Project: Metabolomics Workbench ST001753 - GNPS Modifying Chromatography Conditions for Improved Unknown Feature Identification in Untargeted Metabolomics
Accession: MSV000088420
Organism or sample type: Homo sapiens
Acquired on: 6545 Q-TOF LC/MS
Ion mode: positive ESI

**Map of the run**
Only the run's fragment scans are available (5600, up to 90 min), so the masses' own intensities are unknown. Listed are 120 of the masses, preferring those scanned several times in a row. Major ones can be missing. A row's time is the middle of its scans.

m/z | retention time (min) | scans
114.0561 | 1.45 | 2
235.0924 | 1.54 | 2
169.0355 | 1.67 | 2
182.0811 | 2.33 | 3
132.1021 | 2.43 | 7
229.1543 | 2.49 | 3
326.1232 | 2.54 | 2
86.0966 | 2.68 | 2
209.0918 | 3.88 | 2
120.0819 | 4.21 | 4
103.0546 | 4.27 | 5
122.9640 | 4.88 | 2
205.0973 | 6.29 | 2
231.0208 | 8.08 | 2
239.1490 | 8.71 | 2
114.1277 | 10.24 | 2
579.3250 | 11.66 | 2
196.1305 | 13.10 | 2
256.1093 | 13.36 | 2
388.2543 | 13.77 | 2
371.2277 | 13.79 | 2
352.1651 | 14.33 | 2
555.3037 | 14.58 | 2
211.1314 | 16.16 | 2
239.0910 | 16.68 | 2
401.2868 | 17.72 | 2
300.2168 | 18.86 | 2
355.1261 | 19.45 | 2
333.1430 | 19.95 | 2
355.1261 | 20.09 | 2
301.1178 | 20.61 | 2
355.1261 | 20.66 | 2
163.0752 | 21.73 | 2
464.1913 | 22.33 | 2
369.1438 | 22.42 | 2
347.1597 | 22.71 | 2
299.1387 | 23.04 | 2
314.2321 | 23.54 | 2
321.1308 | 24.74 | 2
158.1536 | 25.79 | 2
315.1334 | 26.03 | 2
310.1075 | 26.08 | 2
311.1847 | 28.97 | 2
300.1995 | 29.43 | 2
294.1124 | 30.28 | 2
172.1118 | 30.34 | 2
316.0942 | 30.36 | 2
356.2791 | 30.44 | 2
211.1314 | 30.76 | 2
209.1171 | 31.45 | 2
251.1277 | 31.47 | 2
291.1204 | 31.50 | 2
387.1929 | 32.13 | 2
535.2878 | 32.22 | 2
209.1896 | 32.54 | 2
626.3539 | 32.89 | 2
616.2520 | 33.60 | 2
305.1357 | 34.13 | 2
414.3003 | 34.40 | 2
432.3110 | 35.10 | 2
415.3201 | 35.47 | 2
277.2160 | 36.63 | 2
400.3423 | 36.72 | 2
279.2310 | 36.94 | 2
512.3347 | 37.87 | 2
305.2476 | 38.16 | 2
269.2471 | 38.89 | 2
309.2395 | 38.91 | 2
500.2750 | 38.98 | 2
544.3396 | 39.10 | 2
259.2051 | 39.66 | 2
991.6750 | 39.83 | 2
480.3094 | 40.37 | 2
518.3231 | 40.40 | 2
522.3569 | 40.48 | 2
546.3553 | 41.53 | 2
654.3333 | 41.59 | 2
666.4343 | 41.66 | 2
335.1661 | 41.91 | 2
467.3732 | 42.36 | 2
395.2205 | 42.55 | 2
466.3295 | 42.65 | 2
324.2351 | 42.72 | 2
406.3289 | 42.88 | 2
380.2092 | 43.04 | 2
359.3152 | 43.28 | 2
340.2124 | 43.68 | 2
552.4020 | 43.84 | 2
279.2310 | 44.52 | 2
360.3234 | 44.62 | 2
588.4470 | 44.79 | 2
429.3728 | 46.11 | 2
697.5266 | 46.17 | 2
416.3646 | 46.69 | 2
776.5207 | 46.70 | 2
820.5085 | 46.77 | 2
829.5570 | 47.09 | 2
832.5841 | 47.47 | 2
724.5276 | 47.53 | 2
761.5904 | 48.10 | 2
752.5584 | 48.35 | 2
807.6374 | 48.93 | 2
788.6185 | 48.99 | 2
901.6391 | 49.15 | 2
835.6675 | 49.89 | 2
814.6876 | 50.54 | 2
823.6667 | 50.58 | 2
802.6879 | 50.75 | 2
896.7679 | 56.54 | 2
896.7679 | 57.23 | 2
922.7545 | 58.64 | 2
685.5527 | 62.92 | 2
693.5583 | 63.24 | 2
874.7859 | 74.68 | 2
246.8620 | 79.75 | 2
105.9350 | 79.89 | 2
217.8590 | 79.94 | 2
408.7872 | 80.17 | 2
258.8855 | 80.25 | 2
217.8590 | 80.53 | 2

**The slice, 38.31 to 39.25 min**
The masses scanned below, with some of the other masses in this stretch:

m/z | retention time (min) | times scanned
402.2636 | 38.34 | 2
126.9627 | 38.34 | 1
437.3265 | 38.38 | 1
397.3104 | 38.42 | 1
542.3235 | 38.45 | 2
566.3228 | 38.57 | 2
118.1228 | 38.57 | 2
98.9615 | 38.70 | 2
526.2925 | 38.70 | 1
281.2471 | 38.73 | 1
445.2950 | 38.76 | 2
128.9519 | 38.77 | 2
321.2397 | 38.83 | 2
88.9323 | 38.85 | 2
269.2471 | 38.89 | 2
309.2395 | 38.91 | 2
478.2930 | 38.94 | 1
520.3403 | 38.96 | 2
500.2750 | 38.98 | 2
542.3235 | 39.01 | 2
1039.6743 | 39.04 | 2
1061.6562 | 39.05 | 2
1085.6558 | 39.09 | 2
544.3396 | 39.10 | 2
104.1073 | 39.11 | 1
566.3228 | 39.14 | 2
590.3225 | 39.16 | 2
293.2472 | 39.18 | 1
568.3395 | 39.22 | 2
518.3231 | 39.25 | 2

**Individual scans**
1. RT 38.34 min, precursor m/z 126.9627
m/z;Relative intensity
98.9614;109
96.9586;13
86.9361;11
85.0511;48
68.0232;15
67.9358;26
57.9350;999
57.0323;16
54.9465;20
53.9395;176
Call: Reads as inorganic or metal-containing ion. Confidence 0.80.

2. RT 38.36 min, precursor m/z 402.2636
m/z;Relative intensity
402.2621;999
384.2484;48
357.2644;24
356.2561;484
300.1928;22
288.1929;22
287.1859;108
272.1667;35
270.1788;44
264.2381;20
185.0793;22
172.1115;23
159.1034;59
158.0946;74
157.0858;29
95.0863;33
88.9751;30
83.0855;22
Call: Likely formula C24H35NO4 ([M+H]+, ion C24H36NO4+). Confidence 0.92.
Assigned peaks: 83.0855 C6H11+; 95.0863 C7H11+; 157.0858 C8H13O3+; 172.1115 C12H14N+; 185.0793 C9H13O4+; 356.2561 C23H34NO2+ loss of CH2O2; 402.2621 C24H36NO4+ precursor

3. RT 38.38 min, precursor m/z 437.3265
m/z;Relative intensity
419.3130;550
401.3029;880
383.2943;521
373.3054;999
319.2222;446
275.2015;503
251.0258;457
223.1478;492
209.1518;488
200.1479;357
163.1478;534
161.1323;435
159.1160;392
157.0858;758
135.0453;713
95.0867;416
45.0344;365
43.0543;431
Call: Ion formula probably C26H45O5+. Confidence 0.76.
Assigned peaks: 43.0543 C3H7+; 45.0344 C2H5O+; 95.0867 C7H11+; 157.0858 C8H13O3+; 159.1160 C12H15+; 161.1323 C12H17+; 163.1478 C12H19+; 209.1518 C13H21O2+; 223.1478 C17H19+; 275.2015 C18H27O2+ loss of C8H18O3; 383.2943 C26H39O2+ loss of 3 H2O; 401.3029 C26H41O3+ loss of 2 H2O; 419.3130 C26H43O4+ loss of H2O

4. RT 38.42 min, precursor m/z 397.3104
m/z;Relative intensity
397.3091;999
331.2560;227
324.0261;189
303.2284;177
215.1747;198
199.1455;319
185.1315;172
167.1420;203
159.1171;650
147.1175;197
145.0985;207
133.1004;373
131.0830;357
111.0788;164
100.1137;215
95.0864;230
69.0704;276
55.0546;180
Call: Composition C27H41O2+; not identified further.

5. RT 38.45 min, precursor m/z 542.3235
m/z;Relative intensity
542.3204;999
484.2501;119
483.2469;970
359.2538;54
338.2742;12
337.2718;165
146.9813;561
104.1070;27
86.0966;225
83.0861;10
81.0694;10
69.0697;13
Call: Likely formula C26H50NO7P ([M+Na]+, ion C26H50NNaO7P+). Confidence 0.97. Class: Glycerophospholipids.
Assigned peaks: 86.0966 C5H12N+; 146.9813 C2H5NaO4P+; 359.2538 C21H36NaO3+ loss of C5H14NO4P; 483.2469 C23H41NaO7P+ loss of C3H9N; 542.3204 C26H50NNaO7P+ precursor

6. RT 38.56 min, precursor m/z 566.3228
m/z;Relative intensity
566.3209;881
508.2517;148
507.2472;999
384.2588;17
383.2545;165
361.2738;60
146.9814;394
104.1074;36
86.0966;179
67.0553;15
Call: Likely the lipid LPC 20:4 (C28H50NO7P, [M+Na]+). Confidence 0.86.
Assigned peaks: 86.0966 C5H12N+; 146.9814 C2H5NaO4P+; 507.2472 C25H41NaO7P+ loss of C3H9N; 566.3209 C28H50NNaO7P+ precursor

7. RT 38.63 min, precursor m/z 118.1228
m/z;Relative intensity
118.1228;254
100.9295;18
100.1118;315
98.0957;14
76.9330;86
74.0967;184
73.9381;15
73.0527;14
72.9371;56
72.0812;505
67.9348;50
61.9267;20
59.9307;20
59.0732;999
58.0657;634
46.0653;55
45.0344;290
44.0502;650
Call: Likely N,N-Diethylethanolamine, CCN(CC)CCO (C6H15NO, [M+H]+). Confidence 0.80. Class: Organonitrogen compounds.
Possible structures for C6H15NO [M+H]+ (probability): 0.80 N,N-Diethylethanolamine, CCN(CC)CCO; 0.20 something else
Assigned peaks: 44.0502 C2H6N+ loss of C4H10O; 45.0344 C2H5O+ loss of C4H11N; 46.0653 C2H8N+ loss of C4H8O; 58.0657 C3H8N+ loss of C3H8O; 72.0812 C4H10N+ loss of C2H6O; 74.0967 C4H12N+ loss of C2H4O; 100.1118 C6H14N+ loss of H2O; 118.1228 C6H16NO+ precursor

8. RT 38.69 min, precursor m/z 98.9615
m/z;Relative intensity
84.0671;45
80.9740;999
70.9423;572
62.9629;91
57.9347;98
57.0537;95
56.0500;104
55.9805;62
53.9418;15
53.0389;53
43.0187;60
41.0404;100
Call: Reads as inorganic or metal-containing ion. Confidence 0.80.

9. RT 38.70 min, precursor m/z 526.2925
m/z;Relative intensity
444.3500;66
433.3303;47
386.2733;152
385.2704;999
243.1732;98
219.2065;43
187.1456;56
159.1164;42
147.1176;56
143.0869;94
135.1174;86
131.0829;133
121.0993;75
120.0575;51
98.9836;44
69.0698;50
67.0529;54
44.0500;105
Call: LPE 22:6, C27H44NO7P, [M+H]+; lysophosphatidylethanolamine by its class-specific fragments.
Assigned peaks: 44.0500 C2H6N+; 67.0529 C5H7+; 69.0698 C5H9+; 98.9836 H4O4P+; 135.1174 C10H15+; 147.1176 C11H15+; 159.1164 C12H15+; 243.1732 C17H23O+; 433.3303 C27H45O4+ loss of NO3P

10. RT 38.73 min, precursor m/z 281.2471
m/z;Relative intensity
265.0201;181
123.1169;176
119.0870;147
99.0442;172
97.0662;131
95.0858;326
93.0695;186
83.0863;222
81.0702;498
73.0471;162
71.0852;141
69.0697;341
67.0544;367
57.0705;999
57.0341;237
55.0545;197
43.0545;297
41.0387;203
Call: Composition C18H33O2+; not identified further. A better scan would help confirm this. Confidence 0.94.
Assigned peaks: 41.0387 C3H5+; 43.0545 C3H7+; 55.0545 C4H7+; 57.0341 C3H5O+; 57.0705 C4H9+; 67.0544 C5H7+; 69.0697 C5H9+; 71.0852 C5H11+; 81.0702 C6H9+; 83.0863 C6H11+ loss of C12H22O2; 93.0695 C7H9+ loss of C11H24O2; 95.0858 C7H11+ loss of C11H22O2; 99.0442 C5H7O2+ loss of C13H26; 123.1169 C9H15+ loss of C9H18O2

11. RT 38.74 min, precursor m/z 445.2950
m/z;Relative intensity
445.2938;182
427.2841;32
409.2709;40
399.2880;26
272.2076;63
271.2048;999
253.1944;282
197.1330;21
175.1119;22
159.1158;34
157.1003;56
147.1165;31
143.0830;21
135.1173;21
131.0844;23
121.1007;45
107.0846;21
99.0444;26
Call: Composition C27H41O5+; not identified further. Confidence 1.00. Class: Steroids and steroid derivatives.
Assigned peaks: 121.1007 C9H13+; 157.1003 C12H13+; 253.1944 C19H25+ loss of C8H16O5; 271.2048 C19H27O+ loss of C8H14O4; 445.2938 C27H41O5+ precursor

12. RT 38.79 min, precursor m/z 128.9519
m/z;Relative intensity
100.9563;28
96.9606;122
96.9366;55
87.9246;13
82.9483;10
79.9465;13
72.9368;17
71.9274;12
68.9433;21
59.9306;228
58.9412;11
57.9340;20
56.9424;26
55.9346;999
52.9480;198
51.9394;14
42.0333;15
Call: Reads as inorganic or metal-containing ion. Confidence 0.80.

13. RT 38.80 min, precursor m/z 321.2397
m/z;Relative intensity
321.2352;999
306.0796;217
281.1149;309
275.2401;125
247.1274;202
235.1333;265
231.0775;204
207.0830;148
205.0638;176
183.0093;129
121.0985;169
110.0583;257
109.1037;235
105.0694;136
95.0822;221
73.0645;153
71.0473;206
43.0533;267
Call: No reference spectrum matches. No confident formula. By mass alone: 105.0694 C8H9+, 43.0533 C3H7+.

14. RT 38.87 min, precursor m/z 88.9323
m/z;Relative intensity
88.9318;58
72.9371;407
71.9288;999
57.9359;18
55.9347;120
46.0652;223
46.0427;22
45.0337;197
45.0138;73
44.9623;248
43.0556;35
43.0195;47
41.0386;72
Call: Reads as inorganic or metal-containing ion. Confidence 0.80.

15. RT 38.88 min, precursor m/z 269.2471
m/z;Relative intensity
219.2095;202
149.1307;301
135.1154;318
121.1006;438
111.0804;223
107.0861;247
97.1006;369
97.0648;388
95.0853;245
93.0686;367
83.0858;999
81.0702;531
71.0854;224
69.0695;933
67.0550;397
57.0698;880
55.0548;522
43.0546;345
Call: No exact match. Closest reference: MG 16:1 ([M+H-H2O]+ 311.2581), shifted by -42.0106 (-C2H2O). Ion formula C17H33O2+. The scaffold is a hypothesis.
Assigned peaks: 43.0546 C3H7+; 55.0548 C4H7+; 57.0698 C4H9+; 67.0550 C5H7+; 69.0695 C5H9+; 71.0854 C5H11+ loss of C12H22O2; 81.0702 C6H9+ loss of C11H24O2; 83.0858 C6H11+ loss of C11H22O2; 93.0686 C7H9+; 95.0853 C7H11+ loss of C10H22O2; 97.0648 C6H9O+ loss of C11H24O; 97.1006 C7H13+ loss of C10H20O2; 107.0861 C8H11+; 111.0804 C7H11O+ loss of C10H22O; 121.1006 C9H13+; 135.1154 C10H15+; 219.2095 C16H27+

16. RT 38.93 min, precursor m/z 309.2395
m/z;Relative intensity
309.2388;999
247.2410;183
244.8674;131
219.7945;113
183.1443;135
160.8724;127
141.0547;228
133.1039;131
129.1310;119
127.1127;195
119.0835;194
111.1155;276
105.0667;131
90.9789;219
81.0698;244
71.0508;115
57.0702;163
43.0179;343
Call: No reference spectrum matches. No confident formula. By mass alone: 127.1127 C8H15O+, 111.1155 C8H15+, 81.0698 C6H9+, 57.0702 C4H9+, 43.0179 C2H3O+.

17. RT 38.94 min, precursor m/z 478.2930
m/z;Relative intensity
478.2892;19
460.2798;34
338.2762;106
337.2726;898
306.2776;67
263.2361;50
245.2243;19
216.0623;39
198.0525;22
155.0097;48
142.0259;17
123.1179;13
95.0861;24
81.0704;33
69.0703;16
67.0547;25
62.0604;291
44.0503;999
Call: Level 3: LPE 18:2 | C23H44NO7P | [M+H]+. The chain is known only by its carbons and double bonds.
Assigned peaks: 44.0503 C2H6N+; 62.0604 C2H8NO+; 155.0097 C3H8O5P+; 263.2361 C18H31O+; 306.2776 C20H36NO+ loss of C3H9O6P; 337.2726 C21H37O3+ loss of C2H8NO4P; 478.2892 C23H45NO7P+ precursor

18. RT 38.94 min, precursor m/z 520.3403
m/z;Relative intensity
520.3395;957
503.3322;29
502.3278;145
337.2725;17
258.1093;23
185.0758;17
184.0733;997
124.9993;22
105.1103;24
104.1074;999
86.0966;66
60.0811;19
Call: [M+H]+ of LPC 18:2, C26H50NO7P (rule-based lipid annotation).
Assigned peaks: 86.0966 C5H12N+; 104.1074 C5H14NO+; 184.0733 C5H15NO4P+; 502.3278 C26H49NO6P+ loss of H2O; 520.3395 C26H51NO7P+ precursor

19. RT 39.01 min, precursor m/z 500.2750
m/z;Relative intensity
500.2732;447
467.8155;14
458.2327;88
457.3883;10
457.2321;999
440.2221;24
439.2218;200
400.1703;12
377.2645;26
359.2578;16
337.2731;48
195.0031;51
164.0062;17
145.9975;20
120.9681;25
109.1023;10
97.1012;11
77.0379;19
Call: Elutes with scan 17, and the two masses fit one molecule, C23H44NO7P, as [M+H]+ there and [M+Na]+ here. A weak lead: LPE 18:2, C23H44NO7P, [M+Na]+. Confidence 0.52.
Assigned peaks: 195.0031 C3H9NaO6P+; 439.2218 C21H37NaO6P+ loss of C2H7NO; 457.2321 C21H39NaO7P+ loss of C2H5N; 500.2732 C23H44NNaO7P+ precursor

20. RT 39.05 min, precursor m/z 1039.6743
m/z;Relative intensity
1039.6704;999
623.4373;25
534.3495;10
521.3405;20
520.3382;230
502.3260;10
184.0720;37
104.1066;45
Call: Comes out with scan 18, and together they fit one molecule, C26H50NO7P, as [M+H]+ there and [2M+H]+ here. That would make the ion C52H101N2O14P2+.

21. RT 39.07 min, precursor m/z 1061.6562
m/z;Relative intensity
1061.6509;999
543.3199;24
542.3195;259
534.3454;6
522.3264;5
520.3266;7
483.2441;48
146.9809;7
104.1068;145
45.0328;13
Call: Ion formula probably C52H100N2NaO14P2+. A better scan would help confirm this.

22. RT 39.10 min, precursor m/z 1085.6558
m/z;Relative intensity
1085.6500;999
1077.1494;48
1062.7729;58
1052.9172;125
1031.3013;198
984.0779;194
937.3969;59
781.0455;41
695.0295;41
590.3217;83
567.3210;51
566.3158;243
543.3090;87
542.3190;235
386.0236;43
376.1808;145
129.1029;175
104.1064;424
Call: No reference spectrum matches. No confident formula. By mass alone: 129.1029 C6H13N2O+, 104.1064 C5H14NO+.

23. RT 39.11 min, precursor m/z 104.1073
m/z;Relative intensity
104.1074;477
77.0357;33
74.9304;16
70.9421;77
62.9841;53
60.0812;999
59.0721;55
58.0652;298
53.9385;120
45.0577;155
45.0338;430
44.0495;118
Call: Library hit: Choline; C5H14NO; [M]+; C[N+](C)(C)CCO. Belongs to Organic nitrogen compounds > Organonitrogen compounds.
Assigned peaks: 44.0495 C2H6N+ loss of C3H8O; 45.0338 C2H5O+ loss of C3H9N; 58.0652 C3H8N+ dimethyliminium; 60.0812 C3H10N+ protonated trimethylamine; 104.1074 C5H14NO+ precursor

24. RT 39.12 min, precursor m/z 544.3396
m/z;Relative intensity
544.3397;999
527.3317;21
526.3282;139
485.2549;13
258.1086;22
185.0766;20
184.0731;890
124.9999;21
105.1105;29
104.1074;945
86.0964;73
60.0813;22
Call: Lipid: LPC 20:4 (C28H50NO7P, [M+H]+). Double-bond position and branching are not determined.
Assigned peaks: 86.0964 C5H12N+; 104.1074 C5H14NO+; 184.0731 C5H15NO4P+; 526.3282 C28H49NO6P+ loss of H2O; 544.3397 C28H51NO7P+ precursor

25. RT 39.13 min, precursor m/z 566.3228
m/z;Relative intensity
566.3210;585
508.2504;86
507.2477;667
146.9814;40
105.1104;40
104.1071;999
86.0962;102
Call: Appears at about the same time as scan 24, and the two masses fit one molecule, C28H50NO7P, as [M+H]+ there and [M+Na]+ here. Likely the lipid LPC 20:4 (C28H50NO7P, [M+Na]+). Confidence 0.88.
Assigned peaks: 86.0962 C5H12N+; 104.1071 C5H14NO+; 507.2477 C25H41NaO7P+ loss of C3H9N; 566.3210 C28H50NNaO7P+ precursor

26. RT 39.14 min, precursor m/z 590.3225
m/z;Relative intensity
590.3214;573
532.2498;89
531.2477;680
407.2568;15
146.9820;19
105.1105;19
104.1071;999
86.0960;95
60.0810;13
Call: A weak lead: LPC 22:6, C30H50NO7P, [M+Na]+. Confidence 0.68.
Assigned peaks: 86.0960 C5H12N+; 104.1071 C5H14NO+; 531.2477 C27H41NaO7P+ loss of C3H9N; 590.3214 C30H50NNaO7P+ precursor

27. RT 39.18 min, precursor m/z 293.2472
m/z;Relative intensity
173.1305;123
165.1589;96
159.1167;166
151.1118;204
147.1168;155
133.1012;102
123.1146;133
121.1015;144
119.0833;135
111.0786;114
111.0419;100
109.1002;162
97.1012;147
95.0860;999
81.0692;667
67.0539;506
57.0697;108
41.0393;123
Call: A weak lead: FA 18:3 methyl ester, C19H32O2, [M+H]+. Confidence 0.55.
Assigned peaks: 41.0393 C3H5+; 57.0697 C4H9+; 67.0539 C5H7+; 81.0692 C6H9+; 95.0860 C7H11+ loss of C12H22O2; 97.1012 C7H13+ loss of C12H20O2; 109.1002 C8H13+ loss of C11H20O2; 121.1015 C9H13+ loss of C10H20O2; 133.1012 C10H13+ loss of C9H20O2; 147.1168 C11H15+ loss of C8H18O2; 151.1118 C10H15O+ loss of C9H18O; 159.1167 C12H15+

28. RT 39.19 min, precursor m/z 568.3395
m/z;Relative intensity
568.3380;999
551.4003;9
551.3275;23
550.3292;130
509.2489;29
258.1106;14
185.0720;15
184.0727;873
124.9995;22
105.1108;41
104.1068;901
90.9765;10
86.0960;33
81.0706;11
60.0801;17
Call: Elutes with scan 26, and together they fit one molecule, C30H50NO7P, as [M+Na]+ there and [M+H]+ here. LPC 22:6, C30H50NO7P, [M+H]+; lysophosphatidylcholine by its class-specific fragments.
Assigned peaks: 104.1068 C5H14NO+; 184.0727 C5H15NO4P+; 550.3292 C30H49NO6P+ loss of H2O; 568.3380 C30H51NO7P+ precursor

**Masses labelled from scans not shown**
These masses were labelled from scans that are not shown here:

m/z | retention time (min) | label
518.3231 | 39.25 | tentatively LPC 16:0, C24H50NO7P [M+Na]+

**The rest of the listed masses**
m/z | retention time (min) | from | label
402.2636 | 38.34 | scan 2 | probably C24H35NO4 [M+H]+
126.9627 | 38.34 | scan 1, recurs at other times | probably an inorganic or metal-containing ion (perhaps background, or a peak's tail)
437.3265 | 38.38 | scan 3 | tentatively C26H45O5+
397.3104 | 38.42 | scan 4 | probably C27H41O2+
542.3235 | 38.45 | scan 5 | probably C26H50NO7P [M+Na]+
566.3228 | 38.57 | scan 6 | likely LPC 20:4, C28H50NO7P [M+Na]+
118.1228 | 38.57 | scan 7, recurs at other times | likely N,N-Diethylethanolamine, C6H15NO [M+H]+, usually a lab contaminant (perhaps background, or a peak's tail)
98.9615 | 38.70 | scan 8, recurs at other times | probably an inorganic or metal-containing ion (perhaps background, or a peak's tail)
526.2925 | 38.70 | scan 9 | LPE 22:6, C27H44NO7P [M+H]+
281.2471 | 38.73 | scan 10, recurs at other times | probably C18H33O2+ (perhaps background, or a peak's tail)
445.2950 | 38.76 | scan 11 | C27H41O5+
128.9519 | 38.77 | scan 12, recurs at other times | probably an inorganic or metal-containing ion (perhaps background, or a peak's tail)
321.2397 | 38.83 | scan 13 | unknown
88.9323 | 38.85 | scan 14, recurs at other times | probably an inorganic or metal-containing ion (perhaps background, or a peak's tail)
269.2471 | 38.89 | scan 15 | C17H33O2+
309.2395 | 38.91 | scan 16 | unknown
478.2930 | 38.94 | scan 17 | LPE 18:2, C23H44NO7P [M+H]+
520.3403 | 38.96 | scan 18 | LPC 18:2, C26H50NO7P [M+H]+
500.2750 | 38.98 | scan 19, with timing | probably [M+Na]+ of the molecule that gives 478.2930 (LPE 18:2)
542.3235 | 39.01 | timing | probably [M+Na]+ of the molecule that gives 520.3403 (LPC 18:2)
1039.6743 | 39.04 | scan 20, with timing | probably [2M+H]+ of the molecule that gives 520.3403 (LPC 18:2)
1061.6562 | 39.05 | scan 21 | tentatively C52H100N2NaO14P2+
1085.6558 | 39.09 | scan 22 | unknown
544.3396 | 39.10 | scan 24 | LPC 20:4, C28H50NO7P [M+H]+
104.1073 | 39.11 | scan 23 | putatively Choline, C5H14NO [M]+
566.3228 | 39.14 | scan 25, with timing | probably [M+Na]+ of the molecule that gives 544.3396 (LPC 20:4)
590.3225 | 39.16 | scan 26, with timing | probably [M+Na]+ of the molecule that gives 568.3395 (LPC 22:6)
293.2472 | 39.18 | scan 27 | tentatively FA 18:3 methyl ester, C19H32O2 [M+H]+
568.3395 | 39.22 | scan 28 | LPC 22:6, C30H50NO7P [M+H]+

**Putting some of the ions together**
- At 38.94 min, 2 masses probably come from one molecule, LPE 18:2 (C23H44NO7P): 478.2930 [M+H]+ and 500.2750 [M+Na]+.
- At 38.96 min, 3 masses probably come from one molecule, LPC 18:2 (C26H50NO7P): 520.3403 [M+H]+, 542.3235 [M+Na]+ and 1039.6743 [2M+H]+.
- At 39.10 min, 2 masses probably come from one molecule, LPC 20:4 (C28H50NO7P): 544.3396 [M+H]+ and 566.3228 [M+Na]+.
- At 39.22 min, 2 masses probably come from one molecule, LPC 22:6 (C30H50NO7P): 568.3395 [M+H]+ and 590.3225 [M+Na]+.